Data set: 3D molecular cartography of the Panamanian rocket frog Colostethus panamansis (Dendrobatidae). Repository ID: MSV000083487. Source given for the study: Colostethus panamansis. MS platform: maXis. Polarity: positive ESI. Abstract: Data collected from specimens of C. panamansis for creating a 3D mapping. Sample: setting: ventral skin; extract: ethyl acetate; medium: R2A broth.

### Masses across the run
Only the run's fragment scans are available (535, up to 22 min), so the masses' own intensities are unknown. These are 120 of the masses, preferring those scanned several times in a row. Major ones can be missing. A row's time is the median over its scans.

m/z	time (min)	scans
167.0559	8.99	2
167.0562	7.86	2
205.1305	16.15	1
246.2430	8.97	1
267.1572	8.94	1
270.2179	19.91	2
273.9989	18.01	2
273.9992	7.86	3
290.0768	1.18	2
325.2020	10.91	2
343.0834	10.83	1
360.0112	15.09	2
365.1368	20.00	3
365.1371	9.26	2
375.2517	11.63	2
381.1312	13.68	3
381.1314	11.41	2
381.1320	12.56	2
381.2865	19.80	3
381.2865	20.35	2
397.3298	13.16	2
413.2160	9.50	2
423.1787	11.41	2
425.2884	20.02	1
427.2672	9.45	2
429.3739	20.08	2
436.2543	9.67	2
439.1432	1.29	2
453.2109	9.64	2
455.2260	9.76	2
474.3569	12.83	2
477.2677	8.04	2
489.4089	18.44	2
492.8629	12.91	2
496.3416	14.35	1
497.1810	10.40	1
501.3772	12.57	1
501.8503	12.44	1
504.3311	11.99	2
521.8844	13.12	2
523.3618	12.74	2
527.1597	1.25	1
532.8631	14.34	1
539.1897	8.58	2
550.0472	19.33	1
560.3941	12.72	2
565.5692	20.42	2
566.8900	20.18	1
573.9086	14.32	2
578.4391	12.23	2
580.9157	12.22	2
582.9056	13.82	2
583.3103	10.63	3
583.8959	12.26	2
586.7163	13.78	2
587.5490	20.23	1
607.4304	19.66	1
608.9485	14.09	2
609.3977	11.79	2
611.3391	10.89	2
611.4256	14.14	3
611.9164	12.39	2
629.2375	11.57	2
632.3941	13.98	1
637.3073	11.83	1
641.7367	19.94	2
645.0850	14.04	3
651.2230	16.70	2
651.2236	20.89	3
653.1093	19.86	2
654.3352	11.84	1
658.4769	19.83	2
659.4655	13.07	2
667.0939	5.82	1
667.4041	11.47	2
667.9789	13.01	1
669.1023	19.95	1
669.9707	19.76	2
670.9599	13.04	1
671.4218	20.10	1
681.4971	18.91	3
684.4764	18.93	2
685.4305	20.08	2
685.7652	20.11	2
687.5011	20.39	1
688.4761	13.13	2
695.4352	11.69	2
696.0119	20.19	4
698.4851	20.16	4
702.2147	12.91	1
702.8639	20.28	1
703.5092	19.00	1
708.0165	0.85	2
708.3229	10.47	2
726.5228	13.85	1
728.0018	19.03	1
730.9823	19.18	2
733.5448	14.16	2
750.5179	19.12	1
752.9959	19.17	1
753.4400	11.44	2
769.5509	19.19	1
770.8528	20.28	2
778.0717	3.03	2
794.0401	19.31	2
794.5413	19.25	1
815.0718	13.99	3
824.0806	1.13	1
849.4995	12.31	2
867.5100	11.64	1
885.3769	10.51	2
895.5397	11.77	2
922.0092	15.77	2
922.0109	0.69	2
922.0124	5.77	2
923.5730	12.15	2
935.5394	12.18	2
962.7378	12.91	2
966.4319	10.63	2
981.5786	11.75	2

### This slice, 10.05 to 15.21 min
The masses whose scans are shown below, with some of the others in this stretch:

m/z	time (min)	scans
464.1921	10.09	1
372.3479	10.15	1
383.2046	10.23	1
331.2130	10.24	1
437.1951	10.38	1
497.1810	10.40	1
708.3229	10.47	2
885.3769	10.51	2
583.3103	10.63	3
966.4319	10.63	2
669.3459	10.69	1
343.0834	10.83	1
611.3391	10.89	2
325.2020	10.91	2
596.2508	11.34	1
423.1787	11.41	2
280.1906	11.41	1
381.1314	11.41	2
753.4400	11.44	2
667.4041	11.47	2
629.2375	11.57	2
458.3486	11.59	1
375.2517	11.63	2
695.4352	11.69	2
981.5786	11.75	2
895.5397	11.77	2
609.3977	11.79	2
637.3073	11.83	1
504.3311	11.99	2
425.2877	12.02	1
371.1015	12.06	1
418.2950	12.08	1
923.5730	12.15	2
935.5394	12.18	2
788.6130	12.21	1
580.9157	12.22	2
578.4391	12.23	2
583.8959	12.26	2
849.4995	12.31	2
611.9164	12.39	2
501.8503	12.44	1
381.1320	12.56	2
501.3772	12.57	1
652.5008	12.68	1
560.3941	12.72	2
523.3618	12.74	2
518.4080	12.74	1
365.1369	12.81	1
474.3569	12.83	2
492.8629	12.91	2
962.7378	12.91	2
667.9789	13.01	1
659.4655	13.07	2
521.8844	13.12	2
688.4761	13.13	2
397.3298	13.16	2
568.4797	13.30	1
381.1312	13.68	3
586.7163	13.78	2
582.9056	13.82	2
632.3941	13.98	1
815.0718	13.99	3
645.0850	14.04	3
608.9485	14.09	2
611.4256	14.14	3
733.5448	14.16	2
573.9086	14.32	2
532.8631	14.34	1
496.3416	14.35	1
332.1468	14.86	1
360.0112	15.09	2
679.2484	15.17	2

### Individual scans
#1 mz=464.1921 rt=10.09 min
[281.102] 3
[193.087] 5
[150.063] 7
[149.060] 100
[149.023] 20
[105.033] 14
Likely formula C23H26O9 ([M+NH4]+, ion C23H30NO9+). Class: Benzene and substituted derivatives.
Peak assignments:
105.033 = C7H5O+
149.023 = C8H5O3+
149.060 = C9H9O2+
193.087 = C11H13O3+
Structure candidates for C23H26O9 [M+NH4]+, most likely first:
O=C(OCCOCCOC(=O)c1ccccc1C(=O)OCCOCCO)c1ccccc1 (in silico): 23%
other: 77%

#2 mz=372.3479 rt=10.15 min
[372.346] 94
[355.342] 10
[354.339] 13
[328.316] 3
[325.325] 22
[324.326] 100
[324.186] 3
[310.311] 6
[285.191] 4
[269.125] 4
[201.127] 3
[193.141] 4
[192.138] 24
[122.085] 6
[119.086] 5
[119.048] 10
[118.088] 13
Best ion formula, uncertain: C22H46NO3+.
Peak assignments:
118.088 = C5H12NO2+
119.086 = C9H11+
310.311 = C20H40NO+ loss of C2H6O2
324.326 = C21H42NO+ loss of CH4O2
354.339 = C22H44NO2+ loss of H2O
372.346 = precursor
Structure candidates for C22H45NO3 [M+H]+, most likely first:
N,N-bis(2-hydroxyethyl)octadec-9-en-1-amine oxide, CCCCCCCCC=CCCCCCCCC[N+]([O-])(CCO)CCO: 19%
other: 81%

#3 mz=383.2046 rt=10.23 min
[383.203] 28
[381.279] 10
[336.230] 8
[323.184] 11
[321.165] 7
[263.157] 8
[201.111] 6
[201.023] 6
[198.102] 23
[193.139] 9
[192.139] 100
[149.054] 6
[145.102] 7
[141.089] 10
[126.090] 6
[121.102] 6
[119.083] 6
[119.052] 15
Precursor loses C2H4O2 to 323.184. Low-mass fragments fit 121.102 C9H13+.

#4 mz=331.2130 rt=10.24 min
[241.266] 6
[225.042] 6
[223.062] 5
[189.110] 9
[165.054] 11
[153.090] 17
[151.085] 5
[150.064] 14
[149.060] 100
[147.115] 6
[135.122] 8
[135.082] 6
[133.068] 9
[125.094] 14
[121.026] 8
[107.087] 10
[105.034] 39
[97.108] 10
Best ion formula, uncertain: C17H31O6+. Another ion of the same compound would help confirm this.
Peak assignments:
105.034 = C7H5O+
107.087 = C8H11+
135.082 = C9H11O+
147.115 = C11H15+
149.060 = C9H9O2+
153.090 = C9H13O2+
165.054 = C9H9O3+

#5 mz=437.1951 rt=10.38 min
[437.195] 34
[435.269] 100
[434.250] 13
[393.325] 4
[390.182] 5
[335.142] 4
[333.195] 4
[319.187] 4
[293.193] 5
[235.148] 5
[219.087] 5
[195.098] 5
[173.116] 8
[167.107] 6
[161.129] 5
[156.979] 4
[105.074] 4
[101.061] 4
Best ion formula, uncertain: C24H30NaO6+. Another ion of the same compound would help confirm this. Much of the strong signal is not assigned to this ion.

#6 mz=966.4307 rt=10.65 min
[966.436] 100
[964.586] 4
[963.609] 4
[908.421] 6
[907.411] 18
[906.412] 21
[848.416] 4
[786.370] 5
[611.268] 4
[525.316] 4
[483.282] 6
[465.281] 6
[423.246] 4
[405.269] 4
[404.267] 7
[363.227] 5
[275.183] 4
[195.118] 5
Precursor loses C2H4O2 to 906.412, C6H12O6 to 786.370.

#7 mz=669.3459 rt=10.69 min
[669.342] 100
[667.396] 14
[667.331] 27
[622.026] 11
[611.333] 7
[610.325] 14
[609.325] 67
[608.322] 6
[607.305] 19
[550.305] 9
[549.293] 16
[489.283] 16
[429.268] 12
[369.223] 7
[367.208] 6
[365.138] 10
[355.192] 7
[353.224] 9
Precursor loses C2H4O2 to 609.325, C6H12O6 to 489.283.

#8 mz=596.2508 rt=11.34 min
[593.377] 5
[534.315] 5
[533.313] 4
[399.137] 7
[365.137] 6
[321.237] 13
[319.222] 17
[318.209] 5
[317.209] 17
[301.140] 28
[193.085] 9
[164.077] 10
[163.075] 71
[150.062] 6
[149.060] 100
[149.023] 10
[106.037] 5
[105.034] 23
Likely formula C32H34O10 ([M+NH4]+, ion C32H38NO10+).
Peak assignments:
105.034 = C7H5O+
149.023 = C8H5O3+
149.060 = C9H9O2+
163.075 = C10H11O2+
193.085 = C11H13O3+
301.140 = C18H21O4+
317.209 = C20H29O3+
365.137 = C22H21O5+

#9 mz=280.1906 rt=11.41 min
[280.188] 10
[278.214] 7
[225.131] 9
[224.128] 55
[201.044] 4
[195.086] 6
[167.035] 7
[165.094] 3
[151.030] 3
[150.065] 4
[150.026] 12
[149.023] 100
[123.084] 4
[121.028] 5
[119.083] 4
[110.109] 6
Best ion formula, uncertain: C16H26NO3+. A better scan would help confirm this.
Peak assignments:
121.028 = C7H5O2+
149.023 = C8H5O3+
224.128 = C12H18NO3+ loss of C4H8
280.188 = precursor

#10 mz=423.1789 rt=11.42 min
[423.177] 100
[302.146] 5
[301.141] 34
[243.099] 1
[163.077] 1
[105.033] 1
Likely formula C23H28O6 ([M+Na]+, ion C23H28NaO6+). Class: Benzene and substituted derivatives.
Structure candidates for C23H28O6 [M+Na]+, most likely first:
2-[2-(2-benzoyloxypropoxy)propoxy]propyl benzoate, CC(COC(=O)c1ccccc1)OCC(C)OCC(C)OC(=O)c1ccccc1: 28%
[1-benzoyloxy-1-hydroxy-2-(1-hydroxypropyl)hexyl] benzoate, CCCCC(C(O)CC)C(O)(OC(=O)c1ccccc1)OC(=O)c1ccccc1: 5%
(1-benzoyloxy-4-ethyl-3,5-dihydroxyheptyl) benzoate, CCC(O)C(CC)C(O)CC(OC(=O)c1ccccc1)OC(=O)c1ccccc1: 5%
3-[3-(3-benzoyloxypropoxy)propoxy]propyl benzoate, O=C(OCCCOCCCOCCCOC(=O)c1ccccc1)c1ccccc1: 5%
(1-benzoyloxy-3,5-dihydroxy-2,4-dimethylheptyl) benzoate, CCC(O)C(C)C(O)C(C)C(OC(=O)c1ccccc1)OC(=O)c1ccccc1: 4%
other: 53%

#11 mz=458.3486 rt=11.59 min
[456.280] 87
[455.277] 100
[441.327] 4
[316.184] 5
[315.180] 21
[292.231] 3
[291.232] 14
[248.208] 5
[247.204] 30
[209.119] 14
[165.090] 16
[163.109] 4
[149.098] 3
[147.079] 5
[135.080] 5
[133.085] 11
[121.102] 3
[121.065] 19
Likely formula C25H44O6 ([M+NH4]+, ion C25H48NO6+). Much of the strong signal is not assigned to this ion.

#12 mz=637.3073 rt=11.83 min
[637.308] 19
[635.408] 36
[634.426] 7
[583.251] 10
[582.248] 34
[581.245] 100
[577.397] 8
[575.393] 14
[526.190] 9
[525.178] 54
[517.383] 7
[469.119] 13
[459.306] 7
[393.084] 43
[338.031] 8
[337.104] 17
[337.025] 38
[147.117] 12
Precursor loses C4H8 to 581.245. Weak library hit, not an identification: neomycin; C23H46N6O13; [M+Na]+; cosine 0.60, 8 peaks.

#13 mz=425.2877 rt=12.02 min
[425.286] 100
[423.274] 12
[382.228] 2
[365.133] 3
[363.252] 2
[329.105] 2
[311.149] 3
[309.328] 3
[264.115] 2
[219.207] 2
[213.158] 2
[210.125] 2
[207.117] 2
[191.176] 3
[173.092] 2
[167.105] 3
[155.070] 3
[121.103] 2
Low-mass fragments fit 121.103 C9H13+.

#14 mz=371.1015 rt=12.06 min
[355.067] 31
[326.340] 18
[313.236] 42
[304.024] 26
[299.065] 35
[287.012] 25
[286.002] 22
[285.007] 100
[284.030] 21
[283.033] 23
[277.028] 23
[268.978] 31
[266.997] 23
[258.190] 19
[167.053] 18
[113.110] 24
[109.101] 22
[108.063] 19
Reads as siloxane background ion. A better scan would help confirm this.

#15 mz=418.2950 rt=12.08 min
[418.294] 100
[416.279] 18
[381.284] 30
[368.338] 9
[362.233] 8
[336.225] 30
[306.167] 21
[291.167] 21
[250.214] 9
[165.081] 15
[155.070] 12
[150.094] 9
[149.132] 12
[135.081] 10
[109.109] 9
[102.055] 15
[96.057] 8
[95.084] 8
Precursor loses C4H8 to 362.233. Low-mass fragments fit 102.055 C4H8NO2+.

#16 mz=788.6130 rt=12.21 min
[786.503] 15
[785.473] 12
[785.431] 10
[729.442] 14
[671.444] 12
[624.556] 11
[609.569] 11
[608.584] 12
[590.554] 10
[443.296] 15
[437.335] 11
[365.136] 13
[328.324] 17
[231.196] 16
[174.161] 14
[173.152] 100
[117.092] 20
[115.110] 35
Low-mass fragments fit 174.161 C8H20N3O+.

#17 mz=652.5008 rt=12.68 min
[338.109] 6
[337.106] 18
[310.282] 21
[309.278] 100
Tentatively CCCCCCCCC=CCCCCCCCC(=O)OCCOCCOCCOCCOCCOCCOCCOCCO or a related isomer (C34H66O10, [M+NH4]+). Class: Fatty Acyls.
Peak assignments:
309.278 = C20H37O2+

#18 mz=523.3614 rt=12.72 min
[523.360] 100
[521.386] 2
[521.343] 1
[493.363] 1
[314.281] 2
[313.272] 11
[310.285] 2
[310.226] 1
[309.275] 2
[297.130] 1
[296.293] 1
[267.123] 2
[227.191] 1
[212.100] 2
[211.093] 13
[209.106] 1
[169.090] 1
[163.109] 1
Best ion formula, uncertain: C28H52NaO7+.
Peak assignments:
163.109 = C9H16NaO+
211.093 = C9H16NaO4+
297.130 = C13H22NaO6+
313.272 = C19H37O3+
523.360 = precursor

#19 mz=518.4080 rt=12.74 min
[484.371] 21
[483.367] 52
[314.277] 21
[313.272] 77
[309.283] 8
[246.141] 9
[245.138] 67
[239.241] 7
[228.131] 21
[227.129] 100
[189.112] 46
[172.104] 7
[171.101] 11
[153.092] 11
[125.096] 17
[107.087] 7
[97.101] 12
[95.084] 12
Best ion formula, uncertain: C28H56NO7+.
Peak assignments:
95.084 = C7H11+
97.101 = C7H13+
107.087 = C8H11+
125.096 = C8H13O+
153.092 = C9H13O2+
171.101 = C9H15O3+
189.112 = C9H17O4+
227.129 = C12H19O4+
245.138 = C12H21O5+
313.272 = C19H37O3+
483.367 = C28H51O6+ loss of H2O + NH3

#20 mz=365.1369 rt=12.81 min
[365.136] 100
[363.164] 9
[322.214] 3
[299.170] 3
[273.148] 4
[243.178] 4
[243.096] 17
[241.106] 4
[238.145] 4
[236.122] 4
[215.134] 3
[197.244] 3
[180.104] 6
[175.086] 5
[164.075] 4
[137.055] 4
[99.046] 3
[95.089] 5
Low-mass fragments fit 99.046 C5H7O2+.

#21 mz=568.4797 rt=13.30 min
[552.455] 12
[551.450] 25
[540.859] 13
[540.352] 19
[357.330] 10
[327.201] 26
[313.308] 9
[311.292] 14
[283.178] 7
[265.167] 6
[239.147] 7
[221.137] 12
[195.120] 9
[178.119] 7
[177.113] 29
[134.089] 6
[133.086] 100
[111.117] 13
Likely formula C30H62O8 ([M+NH4]+, ion C30H66NO8+). Class: Organooxygen compounds.
Peak assignments:
111.117 = C8H15+
239.147 = C10H23O6+
265.167 = C12H25O6+
311.292 = C20H39O2+
327.201 = C14H31O8+
551.450 = C30H63O8+ loss of NH3
Structure candidates for C30H62O8 [M+NH4]+, most likely first:
CCCCCCCCCCCCCCCCOCCOCCOCCOCCOCCOCCOCCO: 48%
other: 52%

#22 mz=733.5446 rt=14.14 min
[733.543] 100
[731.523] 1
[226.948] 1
Best ion formula, uncertain: C38H78NaO11+. Another ion of the same compound would help confirm this.

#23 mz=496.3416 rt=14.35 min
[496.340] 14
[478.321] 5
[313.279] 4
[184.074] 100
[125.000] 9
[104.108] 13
Lipid: LPC 16:0 (C24H50NO7P, [M+H]+).
Peak assignments:
104.108 = C5H14NO+
125.000 = C2H6O4P+
496.340 = precursor

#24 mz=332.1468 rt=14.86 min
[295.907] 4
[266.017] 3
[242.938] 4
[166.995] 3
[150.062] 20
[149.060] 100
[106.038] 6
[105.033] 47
Best ion formula, uncertain: C18H22NO5+. Another ion of the same compound would help confirm this.
Peak assignments:
105.033 = C7H5O+
149.060 = C9H9O2+

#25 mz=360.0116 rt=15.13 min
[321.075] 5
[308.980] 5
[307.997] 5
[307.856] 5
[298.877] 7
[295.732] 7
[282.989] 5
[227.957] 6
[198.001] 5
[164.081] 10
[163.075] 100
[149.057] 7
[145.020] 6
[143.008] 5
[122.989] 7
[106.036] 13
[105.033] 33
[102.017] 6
Low-mass fragments fit 102.017 C3H4NO3+. Candidate ion formulas, none certain: C15H10N3O4S2+, score 0.17.

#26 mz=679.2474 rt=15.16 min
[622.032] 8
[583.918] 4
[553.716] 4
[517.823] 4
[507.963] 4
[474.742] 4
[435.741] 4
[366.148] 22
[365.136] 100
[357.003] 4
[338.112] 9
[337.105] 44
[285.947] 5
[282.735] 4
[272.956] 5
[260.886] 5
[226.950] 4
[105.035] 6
Candidate ion formulas, none certain: C29H43O18+, score 0.22.

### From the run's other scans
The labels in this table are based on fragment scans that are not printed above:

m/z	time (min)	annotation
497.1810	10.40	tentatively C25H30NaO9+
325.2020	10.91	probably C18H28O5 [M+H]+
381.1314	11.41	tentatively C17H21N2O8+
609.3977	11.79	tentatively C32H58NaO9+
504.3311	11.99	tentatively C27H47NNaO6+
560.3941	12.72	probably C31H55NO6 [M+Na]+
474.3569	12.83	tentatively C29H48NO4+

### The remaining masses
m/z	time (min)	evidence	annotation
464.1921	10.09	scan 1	probably C23H26O9 [M+NH4]+
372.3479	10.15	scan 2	tentatively C22H46NO3+
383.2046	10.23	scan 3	unknown
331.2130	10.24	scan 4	tentatively C17H31O6+
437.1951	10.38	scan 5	tentatively C24H30NaO6+ (the spectrum may be mixed)
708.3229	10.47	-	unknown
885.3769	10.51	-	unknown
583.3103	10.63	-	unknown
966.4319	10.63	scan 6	unknown
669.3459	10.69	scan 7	unknown
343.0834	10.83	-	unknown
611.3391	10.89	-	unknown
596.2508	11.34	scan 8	probably C32H34O10 [M+NH4]+
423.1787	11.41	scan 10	probably C23H28O6 [M+Na]+
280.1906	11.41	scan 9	tentatively C16H26NO3+
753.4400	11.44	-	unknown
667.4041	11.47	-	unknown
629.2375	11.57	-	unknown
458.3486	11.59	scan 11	probably C25H44O6 [M+NH4]+ (the spectrum may be mixed)
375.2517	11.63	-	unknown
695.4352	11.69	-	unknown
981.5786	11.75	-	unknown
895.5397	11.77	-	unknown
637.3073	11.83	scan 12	unknown
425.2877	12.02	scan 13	unknown
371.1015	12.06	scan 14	probably a siloxane background ion
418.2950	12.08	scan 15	unknown
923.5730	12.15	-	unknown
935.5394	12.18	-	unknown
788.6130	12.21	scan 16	unknown
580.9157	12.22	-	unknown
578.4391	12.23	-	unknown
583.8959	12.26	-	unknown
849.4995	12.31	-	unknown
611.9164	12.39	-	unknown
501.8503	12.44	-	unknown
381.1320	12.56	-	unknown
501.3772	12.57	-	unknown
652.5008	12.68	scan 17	tentatively CCCCCCCCC=CCCCCCCCC(=O)OCCOCCOCCOCCOCCOCCOCCOCCO or an isomer, C34H66O10 [M+NH4]+, usually a lab contaminant
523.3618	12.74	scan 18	tentatively C28H52NaO7+
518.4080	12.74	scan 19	tentatively C28H56NO7+
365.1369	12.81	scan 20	unknown
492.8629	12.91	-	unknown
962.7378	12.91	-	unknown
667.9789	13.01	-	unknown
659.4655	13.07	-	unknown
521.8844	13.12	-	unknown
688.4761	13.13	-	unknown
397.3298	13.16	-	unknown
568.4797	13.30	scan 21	probably C30H62O8 [M+NH4]+
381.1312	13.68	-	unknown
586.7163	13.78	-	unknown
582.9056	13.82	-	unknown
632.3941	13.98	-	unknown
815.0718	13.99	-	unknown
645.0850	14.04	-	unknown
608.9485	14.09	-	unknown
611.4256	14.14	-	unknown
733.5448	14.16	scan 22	tentatively C38H78NaO11+
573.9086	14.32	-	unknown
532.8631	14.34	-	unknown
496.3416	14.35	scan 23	LPC 16:0, C24H50NO7P [M+H]+
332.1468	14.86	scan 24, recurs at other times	tentatively C18H22NO5+ (perhaps background, or a peak's tail)
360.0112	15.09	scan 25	unknown
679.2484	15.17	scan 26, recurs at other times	unknown (perhaps background, or a peak's tail)